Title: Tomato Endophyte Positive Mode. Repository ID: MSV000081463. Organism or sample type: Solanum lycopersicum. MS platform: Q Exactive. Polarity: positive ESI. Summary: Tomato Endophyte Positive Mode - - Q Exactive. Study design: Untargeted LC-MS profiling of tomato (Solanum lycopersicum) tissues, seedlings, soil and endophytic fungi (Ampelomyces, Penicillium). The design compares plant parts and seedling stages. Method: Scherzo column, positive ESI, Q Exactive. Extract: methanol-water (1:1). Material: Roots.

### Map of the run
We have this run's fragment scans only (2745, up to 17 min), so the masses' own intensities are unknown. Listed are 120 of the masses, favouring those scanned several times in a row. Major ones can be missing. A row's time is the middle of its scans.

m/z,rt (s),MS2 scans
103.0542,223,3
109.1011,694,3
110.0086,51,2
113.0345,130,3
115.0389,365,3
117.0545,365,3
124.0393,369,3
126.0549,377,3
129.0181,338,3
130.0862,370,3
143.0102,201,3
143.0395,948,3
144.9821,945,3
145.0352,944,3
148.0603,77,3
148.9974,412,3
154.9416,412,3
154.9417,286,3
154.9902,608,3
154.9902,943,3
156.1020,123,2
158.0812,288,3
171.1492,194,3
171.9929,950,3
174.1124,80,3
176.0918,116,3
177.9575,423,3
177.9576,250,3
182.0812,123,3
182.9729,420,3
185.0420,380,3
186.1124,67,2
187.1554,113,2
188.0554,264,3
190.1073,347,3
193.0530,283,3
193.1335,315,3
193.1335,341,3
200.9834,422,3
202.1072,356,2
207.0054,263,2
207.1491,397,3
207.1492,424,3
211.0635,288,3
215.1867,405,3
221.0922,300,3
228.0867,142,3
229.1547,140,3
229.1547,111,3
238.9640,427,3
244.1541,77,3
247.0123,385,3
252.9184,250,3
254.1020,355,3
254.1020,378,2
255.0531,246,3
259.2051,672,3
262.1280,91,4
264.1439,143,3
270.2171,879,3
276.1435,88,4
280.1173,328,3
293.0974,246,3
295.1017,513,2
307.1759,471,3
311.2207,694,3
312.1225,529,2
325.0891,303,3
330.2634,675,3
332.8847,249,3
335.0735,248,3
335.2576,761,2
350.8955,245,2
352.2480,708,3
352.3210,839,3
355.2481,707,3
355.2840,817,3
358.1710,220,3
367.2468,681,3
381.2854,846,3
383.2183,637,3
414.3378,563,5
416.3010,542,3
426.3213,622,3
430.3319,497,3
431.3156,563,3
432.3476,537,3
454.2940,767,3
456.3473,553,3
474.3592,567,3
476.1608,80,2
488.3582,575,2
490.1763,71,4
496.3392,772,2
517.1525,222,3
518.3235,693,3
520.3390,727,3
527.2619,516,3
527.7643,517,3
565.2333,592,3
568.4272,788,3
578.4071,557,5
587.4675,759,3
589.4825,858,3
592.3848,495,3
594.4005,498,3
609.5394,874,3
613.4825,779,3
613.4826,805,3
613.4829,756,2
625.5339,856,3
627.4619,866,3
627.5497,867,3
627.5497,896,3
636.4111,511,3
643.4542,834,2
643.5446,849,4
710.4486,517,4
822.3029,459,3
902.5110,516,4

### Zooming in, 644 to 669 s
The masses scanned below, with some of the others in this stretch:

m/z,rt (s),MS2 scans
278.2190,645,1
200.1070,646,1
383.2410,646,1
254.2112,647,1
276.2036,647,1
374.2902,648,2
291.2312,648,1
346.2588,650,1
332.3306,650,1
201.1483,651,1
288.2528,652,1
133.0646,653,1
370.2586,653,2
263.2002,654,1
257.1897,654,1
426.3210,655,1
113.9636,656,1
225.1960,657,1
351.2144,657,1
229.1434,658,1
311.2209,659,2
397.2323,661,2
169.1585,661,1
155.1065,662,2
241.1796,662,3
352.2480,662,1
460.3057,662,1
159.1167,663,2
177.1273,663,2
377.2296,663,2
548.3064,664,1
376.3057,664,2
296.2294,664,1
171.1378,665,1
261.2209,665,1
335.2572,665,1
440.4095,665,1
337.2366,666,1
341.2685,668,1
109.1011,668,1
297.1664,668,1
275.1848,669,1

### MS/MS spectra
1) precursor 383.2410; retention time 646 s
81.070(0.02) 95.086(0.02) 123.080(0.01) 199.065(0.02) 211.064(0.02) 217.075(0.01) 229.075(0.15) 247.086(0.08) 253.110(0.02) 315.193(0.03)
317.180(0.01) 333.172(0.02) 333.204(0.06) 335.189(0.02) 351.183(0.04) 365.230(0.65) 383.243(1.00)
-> Best ion formula, uncertain: C21H35O6+. A better scan would help confirm this.
Annotated peaks:
- 383.243 precursor
- 365.230 C21H33O5+
- 333.204 C20H29O4+

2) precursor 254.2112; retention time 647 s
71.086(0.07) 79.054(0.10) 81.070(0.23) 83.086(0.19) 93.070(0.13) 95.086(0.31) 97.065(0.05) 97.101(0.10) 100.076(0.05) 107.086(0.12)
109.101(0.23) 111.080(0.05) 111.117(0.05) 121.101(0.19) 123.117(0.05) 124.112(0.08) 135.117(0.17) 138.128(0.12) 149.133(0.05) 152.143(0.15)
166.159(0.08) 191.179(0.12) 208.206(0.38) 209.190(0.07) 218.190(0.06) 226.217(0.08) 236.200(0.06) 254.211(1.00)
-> Ion formula C15H28NO2+; adduct and structure open.
Annotated peaks:
- 254.211 precursor
- 236.200 C15H26NO+
- 226.217 C14H28NO+
- 218.190 C15H24N+
- 209.190 C14H25O+
- 208.206 C14H26N+
- 191.179 C14H23+
- 166.159 C11H20N+
- 152.143 C10H18N+
- 149.133 C11H17+
- 138.128 C9H16N+
- 135.117 C10H15+
- 124.112 C8H14N+
- 123.117 C9H15+
- 121.101 C9H13+
- 111.117 C8H15+
- 111.080 C7H11O+
- 109.101 C8H13+
- 107.086 C8H11+
- 100.076 C5H10NO+
- 97.101 C7H13+
- 97.065 C6H9O+
- 95.086 C7H11+
- 93.070 C7H9+
- 83.086 C6H11+
- 81.070 C6H9+
- 79.054 C6H7+
- 71.086 C5H11+

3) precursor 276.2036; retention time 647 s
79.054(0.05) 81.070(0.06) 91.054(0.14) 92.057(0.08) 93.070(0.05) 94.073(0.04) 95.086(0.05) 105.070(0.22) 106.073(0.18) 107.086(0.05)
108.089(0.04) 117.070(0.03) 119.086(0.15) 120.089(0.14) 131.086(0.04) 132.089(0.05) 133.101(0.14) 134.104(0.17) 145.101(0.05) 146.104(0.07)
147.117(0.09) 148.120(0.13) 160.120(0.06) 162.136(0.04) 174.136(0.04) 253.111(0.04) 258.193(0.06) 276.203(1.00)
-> Ion formula C18H27O2+; adduct and structure open. What was isolated is the M+1 isotope of that ion.

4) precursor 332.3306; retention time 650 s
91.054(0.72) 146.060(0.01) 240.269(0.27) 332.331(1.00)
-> Tentatively Benzyl-dimethyl-tetradecylammonium, CCCCCCCCCCCCCC[N+](C)(C)Cc1ccccc1 or a related isomer (C23H42N, [M]+).
Annotated peaks:
- 332.331 precursor
- 240.269 C16H34N+
- 91.054 C7H7+

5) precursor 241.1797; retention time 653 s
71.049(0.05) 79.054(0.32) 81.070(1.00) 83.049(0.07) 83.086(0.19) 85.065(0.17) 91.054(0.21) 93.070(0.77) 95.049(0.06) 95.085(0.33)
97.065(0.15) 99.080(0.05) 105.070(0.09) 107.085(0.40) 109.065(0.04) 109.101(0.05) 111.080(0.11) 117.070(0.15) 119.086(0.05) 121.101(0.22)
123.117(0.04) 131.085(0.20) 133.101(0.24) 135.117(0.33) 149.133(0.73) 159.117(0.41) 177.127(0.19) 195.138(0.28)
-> A weak lead: FA 12:2;O ethyl ester, C14H24O3, [M+H]+.
Annotated peaks:
- 195.138 C12H19O2+
- 177.127 C12H17O+
- 159.117 C12H15+
- 149.133 C11H17+
- 135.117 C10H15+
- 131.085 C10H11+
- 123.117 C9H15+
- 121.101 C9H13+
- 119.086 C9H11+
- 117.070 C9H9+
- 111.080 C7H11O+
- 109.101 C8H13+
- 107.085 C8H11+
- 105.070 C8H9+
- 99.080 C6H11O+
- 97.065 C6H9O+
- 95.085 C7H11+
- 95.049 C6H7O+
- 93.070 C7H9+
- 91.054 C7H7+
- 85.065 C5H9O+
- 83.086 C6H11+
- 83.049 C5H7O+
- 81.070 C6H9+
- 79.054 C6H7+
- 71.049 C4H7O+

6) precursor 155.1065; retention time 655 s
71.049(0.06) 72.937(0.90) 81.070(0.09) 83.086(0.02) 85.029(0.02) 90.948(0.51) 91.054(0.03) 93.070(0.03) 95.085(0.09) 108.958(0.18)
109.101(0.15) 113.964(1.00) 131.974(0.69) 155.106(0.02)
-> Ion C9H15O2+, likely [M+H]+ of C9H14O2; structure open. Much of the strong signal is not assigned to this ion.

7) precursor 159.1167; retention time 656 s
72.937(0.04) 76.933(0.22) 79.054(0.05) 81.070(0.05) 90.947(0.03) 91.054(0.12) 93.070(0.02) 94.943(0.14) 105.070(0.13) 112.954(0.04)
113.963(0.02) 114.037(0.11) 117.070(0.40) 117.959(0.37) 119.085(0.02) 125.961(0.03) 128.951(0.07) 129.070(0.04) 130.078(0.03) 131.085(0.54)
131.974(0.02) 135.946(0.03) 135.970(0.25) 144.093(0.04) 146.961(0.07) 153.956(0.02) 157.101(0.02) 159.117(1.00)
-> Ion formula C12H15+; adduct and structure open.

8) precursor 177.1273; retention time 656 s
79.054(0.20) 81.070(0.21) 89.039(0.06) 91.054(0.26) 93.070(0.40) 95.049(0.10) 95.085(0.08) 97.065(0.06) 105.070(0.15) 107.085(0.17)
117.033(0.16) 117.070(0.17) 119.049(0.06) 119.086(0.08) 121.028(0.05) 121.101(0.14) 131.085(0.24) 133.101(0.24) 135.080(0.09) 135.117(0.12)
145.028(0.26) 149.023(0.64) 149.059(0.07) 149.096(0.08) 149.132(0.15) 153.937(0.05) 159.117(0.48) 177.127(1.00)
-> Ion formula C12H17O+; adduct and structure open.
Annotated peaks:
- 177.127 precursor
- 159.117 C12H15+
- 149.132 C11H17+
- 149.096 C10H13O+
- 135.117 C10H15+
- 135.080 C9H11O+
- 133.101 C10H13+
- 131.085 C10H11+
- 121.101 C9H13+
- 119.086 C9H11+
- 119.049 C8H7O+
- 117.070 C9H9+
- 107.085 C8H11+
- 105.070 C8H9+
- 97.065 C6H9O+
- 95.085 C7H11+
- 95.049 C6H7O+
- 93.070 C7H9+
- 91.054 C7H7+
- 89.039 C7H5+
- 81.070 C6H9+
- 79.054 C6H7+

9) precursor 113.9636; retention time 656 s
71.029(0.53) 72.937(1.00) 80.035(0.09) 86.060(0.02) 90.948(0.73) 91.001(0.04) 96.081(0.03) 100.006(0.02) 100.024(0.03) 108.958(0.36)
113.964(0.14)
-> Probably not a sample metabolite as such: iron adduct ion, FeC2H4NO+.

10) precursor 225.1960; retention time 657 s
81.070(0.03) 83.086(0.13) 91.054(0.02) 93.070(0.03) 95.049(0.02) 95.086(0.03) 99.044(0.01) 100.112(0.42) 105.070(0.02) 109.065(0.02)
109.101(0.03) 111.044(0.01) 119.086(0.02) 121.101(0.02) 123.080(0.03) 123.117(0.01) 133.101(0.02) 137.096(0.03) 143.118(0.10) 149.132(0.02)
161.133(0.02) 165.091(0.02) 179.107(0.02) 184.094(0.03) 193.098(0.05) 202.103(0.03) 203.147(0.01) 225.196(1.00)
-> Tentatively Dicyclohexylurea, O=C(NC1CCCCC1)NC1CCCCC1 (C13H24N2O, [M+H]+).
Ranked candidates for C13H24N2O [M+H]+:
- Dicyclohexylurea, O=C(NC1CCCCC1)NC1CCCCC1: 0.68
- other: 0.32
Annotated peaks:
- 225.196 precursor
- 161.133 C12H17+
- 143.118 C7H15N2O+
- 137.096 C9H13O+
- 133.101 C10H13+
- 123.080 C8H11O+
- 121.101 C9H13+
- 119.086 C9H11+
- 109.101 C8H13+
- 109.065 C7H9O+
- 105.070 C8H9+
- 100.112 C6H14N+
- 95.086 C7H11+
- 95.049 C6H7O+
- 93.070 C7H9+
- 91.054 C7H7+
- 83.086 C6H11+
- 81.070 C6H9+

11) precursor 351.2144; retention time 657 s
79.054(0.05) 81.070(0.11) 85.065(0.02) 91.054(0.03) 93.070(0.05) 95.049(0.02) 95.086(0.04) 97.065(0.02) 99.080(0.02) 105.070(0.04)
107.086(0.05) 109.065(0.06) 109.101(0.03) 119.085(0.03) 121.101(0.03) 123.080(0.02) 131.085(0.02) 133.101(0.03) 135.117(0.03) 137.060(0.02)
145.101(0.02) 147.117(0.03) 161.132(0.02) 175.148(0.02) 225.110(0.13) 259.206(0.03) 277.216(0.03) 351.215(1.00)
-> Ion formula C20H31O5+; adduct and structure open. A better scan would help confirm this.
Annotated peaks:
- 351.215 precursor
- 277.216 C18H29O2+
- 259.206 C18H27O+
- 175.148 C13H19+
- 161.132 C12H17+
- 147.117 C11H15+
- 145.101 C11H13+
- 137.060 C8H9O2+
- 135.117 C10H15+
- 133.101 C10H13+
- 131.085 C10H11+
- 123.080 C8H11O+
- 121.101 C9H13+
- 119.085 C9H11+
- 109.101 C8H13+
- 109.065 C7H9O+
- 107.086 C8H11+
- 105.070 C8H9+
- 99.080 C6H11O+
- 97.065 C6H9O+
- 95.086 C7H11+
- 95.049 C6H7O+
- 93.070 C7H9+
- 91.054 C7H7+
- 85.065 C5H9O+
- 81.070 C6H9+
- 79.054 C6H7+

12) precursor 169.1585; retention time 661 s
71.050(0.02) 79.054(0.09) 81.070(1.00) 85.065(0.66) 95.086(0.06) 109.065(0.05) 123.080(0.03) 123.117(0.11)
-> Ion formula C11H21O+; adduct and structure open.
Annotated peaks:
- 123.117 C9H15+
- 95.086 C7H11+
- 85.065 C5H9O+
- 81.070 C6H9+
- 79.054 C6H7+

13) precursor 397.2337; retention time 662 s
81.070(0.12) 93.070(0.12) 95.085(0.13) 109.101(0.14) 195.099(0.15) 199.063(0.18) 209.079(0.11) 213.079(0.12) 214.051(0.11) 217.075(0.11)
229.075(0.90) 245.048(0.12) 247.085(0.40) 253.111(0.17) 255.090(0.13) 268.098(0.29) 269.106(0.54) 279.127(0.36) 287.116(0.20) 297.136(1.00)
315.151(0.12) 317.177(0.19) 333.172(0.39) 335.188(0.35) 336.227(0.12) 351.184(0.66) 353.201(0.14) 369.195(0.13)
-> Probably not a sample metabolite as such: calcium adduct ion, CaC16H39NO7+.

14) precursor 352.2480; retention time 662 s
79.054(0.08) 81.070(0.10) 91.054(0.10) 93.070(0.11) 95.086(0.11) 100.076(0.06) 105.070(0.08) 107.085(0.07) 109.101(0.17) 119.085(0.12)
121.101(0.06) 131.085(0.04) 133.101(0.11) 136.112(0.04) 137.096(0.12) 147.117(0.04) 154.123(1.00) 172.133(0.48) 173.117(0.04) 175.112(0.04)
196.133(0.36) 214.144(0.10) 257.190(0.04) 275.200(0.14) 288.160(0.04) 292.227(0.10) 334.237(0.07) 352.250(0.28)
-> Ion formula C20H34NO4+; adduct and structure open. A better scan would help confirm this.
Annotated peaks:
- 352.250 precursor
- 334.237 C20H32NO3+
- 292.227 C18H30NO2+
- 275.200 C18H27O2+
- 214.144 C11H20NO3+
- 196.133 C11H18NO2+
- 175.112 C12H15O+
- 173.117 C9H17O3+
- 172.133 C9H18NO2+
- 154.123 C9H16NO+
- 147.117 C11H15+
- 137.096 C9H13O+
- 136.112 C9H14N+
- 133.101 C10H13+
- 121.101 C9H13+
- 119.085 C9H11+
- 109.101 C8H13+
- 107.085 C8H11+
- 105.070 C8H9+
- 100.076 C5H10NO+
- 95.086 C7H11+
- 93.070 C7H9+
- 91.054 C7H7+
- 81.070 C6H9+
- 79.054 C6H7+

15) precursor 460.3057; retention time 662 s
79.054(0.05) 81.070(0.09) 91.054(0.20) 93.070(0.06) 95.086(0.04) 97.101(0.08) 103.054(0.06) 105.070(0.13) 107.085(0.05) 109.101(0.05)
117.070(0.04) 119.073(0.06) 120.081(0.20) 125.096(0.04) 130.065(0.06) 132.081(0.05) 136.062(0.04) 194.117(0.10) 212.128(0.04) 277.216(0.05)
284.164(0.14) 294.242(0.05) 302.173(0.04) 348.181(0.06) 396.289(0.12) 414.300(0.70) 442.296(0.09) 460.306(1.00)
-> Ion formula C27H42NO5+; adduct and structure open.
Annotated peaks:
- 460.306 precursor
- 442.296 C27H40NO4+
- 414.300 C26H40NO3+
- 396.289 C26H38NO2+
- 348.181 C19H26NO5+
- 294.242 C18H32NO2+
- 284.164 C18H22NO2+
- 277.216 C18H29O2+
- 212.128 C11H18NO3+
- 194.117 C11H16NO2+
- 132.081 C9H10N+
- 130.065 C9H8N+
- 125.096 C8H13O+
- 120.081 C8H10N+
- 117.070 C9H9+
- 109.101 C8H13+
- 107.085 C8H11+
- 105.070 C8H9+
- 103.054 C8H7+
- 97.101 C7H13+
- 95.086 C7H11+
- 93.070 C7H9+
- 91.054 C7H7+
- 81.070 C6H9+
- 79.054 C6H7+

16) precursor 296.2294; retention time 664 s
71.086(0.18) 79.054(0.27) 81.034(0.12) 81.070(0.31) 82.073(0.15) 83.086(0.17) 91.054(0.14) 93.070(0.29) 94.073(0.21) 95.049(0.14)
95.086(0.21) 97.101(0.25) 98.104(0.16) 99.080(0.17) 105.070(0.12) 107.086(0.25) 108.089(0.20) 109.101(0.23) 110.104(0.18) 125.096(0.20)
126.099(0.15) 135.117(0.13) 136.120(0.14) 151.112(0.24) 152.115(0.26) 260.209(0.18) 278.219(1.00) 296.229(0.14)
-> Ion formula C18H31O3+; adduct and structure open. Likely class: Fatty Acyls. What was isolated is the M+1 isotope of that ion.

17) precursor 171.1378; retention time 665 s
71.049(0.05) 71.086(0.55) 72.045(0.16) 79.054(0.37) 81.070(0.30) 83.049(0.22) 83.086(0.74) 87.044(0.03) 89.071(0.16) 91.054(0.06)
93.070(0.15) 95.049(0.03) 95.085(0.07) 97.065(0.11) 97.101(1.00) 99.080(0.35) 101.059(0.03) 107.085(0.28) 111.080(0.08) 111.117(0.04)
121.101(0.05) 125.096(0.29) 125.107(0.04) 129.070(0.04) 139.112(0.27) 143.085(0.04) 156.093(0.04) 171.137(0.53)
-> Ion C10H19O2+, likely [M+H]+ of C10H18O2; structure open.
Annotated peaks:
- 171.137 precursor
- 139.112 C9H15O+
- 125.096 C8H13O+
- 121.101 C9H13+
- 111.080 C7H11O+
- 107.085 C8H11+
- 99.080 C6H11O+
- 97.101 C7H13+
- 97.065 C6H9O+
- 95.085 C7H11+
- 93.070 C7H9+
- 91.054 C7H7+
- 83.086 C6H11+
- 83.049 C5H7O+
- 81.070 C6H9+
- 79.054 C6H7+
- 71.086 C5H11+
- 71.049 C4H7O+

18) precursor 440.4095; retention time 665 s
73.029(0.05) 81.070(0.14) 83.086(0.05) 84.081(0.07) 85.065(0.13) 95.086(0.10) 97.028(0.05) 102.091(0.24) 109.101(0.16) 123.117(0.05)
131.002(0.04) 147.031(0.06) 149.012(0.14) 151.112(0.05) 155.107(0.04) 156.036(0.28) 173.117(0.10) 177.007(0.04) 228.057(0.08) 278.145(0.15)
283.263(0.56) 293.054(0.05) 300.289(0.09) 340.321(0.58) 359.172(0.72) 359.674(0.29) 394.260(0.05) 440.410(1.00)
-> Best ion formula, uncertain: C27H54NO3+.
Annotated peaks:
- 440.410 precursor
- 340.321 C21H42NO2+
- 300.289 C18H38NO2+
- 283.263 C18H35O2+
- 173.117 C9H17O3+
- 155.107 C9H15O2+
- 151.112 C10H15O+
- 123.117 C9H15+
- 109.101 C8H13+
- 97.028 C5H5O2+
- 95.086 C7H11+
- 85.065 C5H9O+
- 83.086 C6H11+
- 81.070 C6H9+
- 73.029 C3H5O2+

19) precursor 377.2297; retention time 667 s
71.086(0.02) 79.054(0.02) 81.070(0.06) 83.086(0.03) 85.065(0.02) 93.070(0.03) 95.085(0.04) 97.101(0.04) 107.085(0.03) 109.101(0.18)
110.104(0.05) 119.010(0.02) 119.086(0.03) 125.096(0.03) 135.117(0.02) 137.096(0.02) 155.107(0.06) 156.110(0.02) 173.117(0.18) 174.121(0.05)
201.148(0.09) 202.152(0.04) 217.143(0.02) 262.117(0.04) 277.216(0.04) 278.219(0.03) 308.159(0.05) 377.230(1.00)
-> Best ion formula, uncertain: C20H34NaO5+.
Annotated peaks:
- 377.230 precursor
- 277.216 C18H29O2+
- 262.117 C13H19NaO4+•
- 217.143 C11H21O4+
- 201.148 C11H21O3+
- 173.117 C9H17O3+
- 155.107 C9H15O2+
- 137.096 C9H13O+
- 135.117 C10H15+
- 125.096 C8H13O+
- 119.086 C9H11+
- 119.010 C5H4NaO2+
- 109.101 C8H13+
- 107.085 C8H11+
- 97.101 C7H13+
- 95.085 C7H11+
- 93.070 C7H9+
- 85.065 C5H9O+
- 83.086 C6H11+
- 81.070 C6H9+
- 79.054 C6H7+
- 71.086 C5H11+

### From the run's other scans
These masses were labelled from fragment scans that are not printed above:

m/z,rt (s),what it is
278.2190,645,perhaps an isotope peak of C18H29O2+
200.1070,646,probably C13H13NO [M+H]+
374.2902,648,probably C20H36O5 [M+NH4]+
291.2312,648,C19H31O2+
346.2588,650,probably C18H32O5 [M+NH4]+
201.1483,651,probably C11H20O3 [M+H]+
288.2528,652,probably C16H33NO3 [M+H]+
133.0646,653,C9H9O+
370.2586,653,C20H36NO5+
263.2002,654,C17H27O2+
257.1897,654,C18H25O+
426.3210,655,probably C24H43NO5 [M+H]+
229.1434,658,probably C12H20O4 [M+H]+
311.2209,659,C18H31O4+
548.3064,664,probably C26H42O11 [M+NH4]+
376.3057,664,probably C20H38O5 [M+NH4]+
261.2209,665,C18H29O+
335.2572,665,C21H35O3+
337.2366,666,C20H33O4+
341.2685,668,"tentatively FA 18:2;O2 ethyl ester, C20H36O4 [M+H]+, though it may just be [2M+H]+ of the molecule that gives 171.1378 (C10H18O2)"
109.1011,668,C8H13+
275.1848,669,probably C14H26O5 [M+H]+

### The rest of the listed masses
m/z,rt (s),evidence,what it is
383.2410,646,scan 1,tentatively C21H35O6+
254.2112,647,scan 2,C15H28NO2+
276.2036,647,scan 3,perhaps an isotope peak of C18H27O2+
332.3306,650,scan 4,"tentatively Benzyl-dimethyl-tetradecylammonium or an isomer, C23H42N [M]+, usually a lab contaminant"
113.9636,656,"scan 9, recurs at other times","probably an iron adduct ion (perhaps background, or a peak's tail)"
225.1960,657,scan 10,"tentatively Dicyclohexylurea, C13H24N2O [M+H]+, usually a lab contaminant"
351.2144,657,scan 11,probably C20H31O5+
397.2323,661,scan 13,probably a calcium adduct ion
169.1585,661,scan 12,C11H21O+
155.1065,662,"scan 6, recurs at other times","probably C9H14O2 [M+H]+ (the spectrum may be mixed) (perhaps background, or a peak's tail)"
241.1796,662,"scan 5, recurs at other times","tentatively FA 12:2;O ethyl ester, C14H24O3 [M+H]+ (perhaps background, or a peak's tail)"
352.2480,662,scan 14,probably C20H34NO4+
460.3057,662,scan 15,C27H42NO5+
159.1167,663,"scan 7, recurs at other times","probably C12H15+ (perhaps background, or a peak's tail)"
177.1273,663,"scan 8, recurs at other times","C12H17O+ (perhaps background, or a peak's tail)"
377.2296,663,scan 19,tentatively C20H34NaO5+
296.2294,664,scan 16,perhaps an isotope peak of C18H31O3+
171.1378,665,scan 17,probably C10H18O2 [M+H]+
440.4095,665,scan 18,tentatively C27H54NO3+
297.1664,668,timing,probably [M+Na]+ of the molecule that gives 275.1848 (C14H26O5)

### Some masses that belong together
- At 669 s, 2 masses probably come from one molecule, C14H26O5: 275.1848 [M+H]+ and 297.1664 [M+Na]+.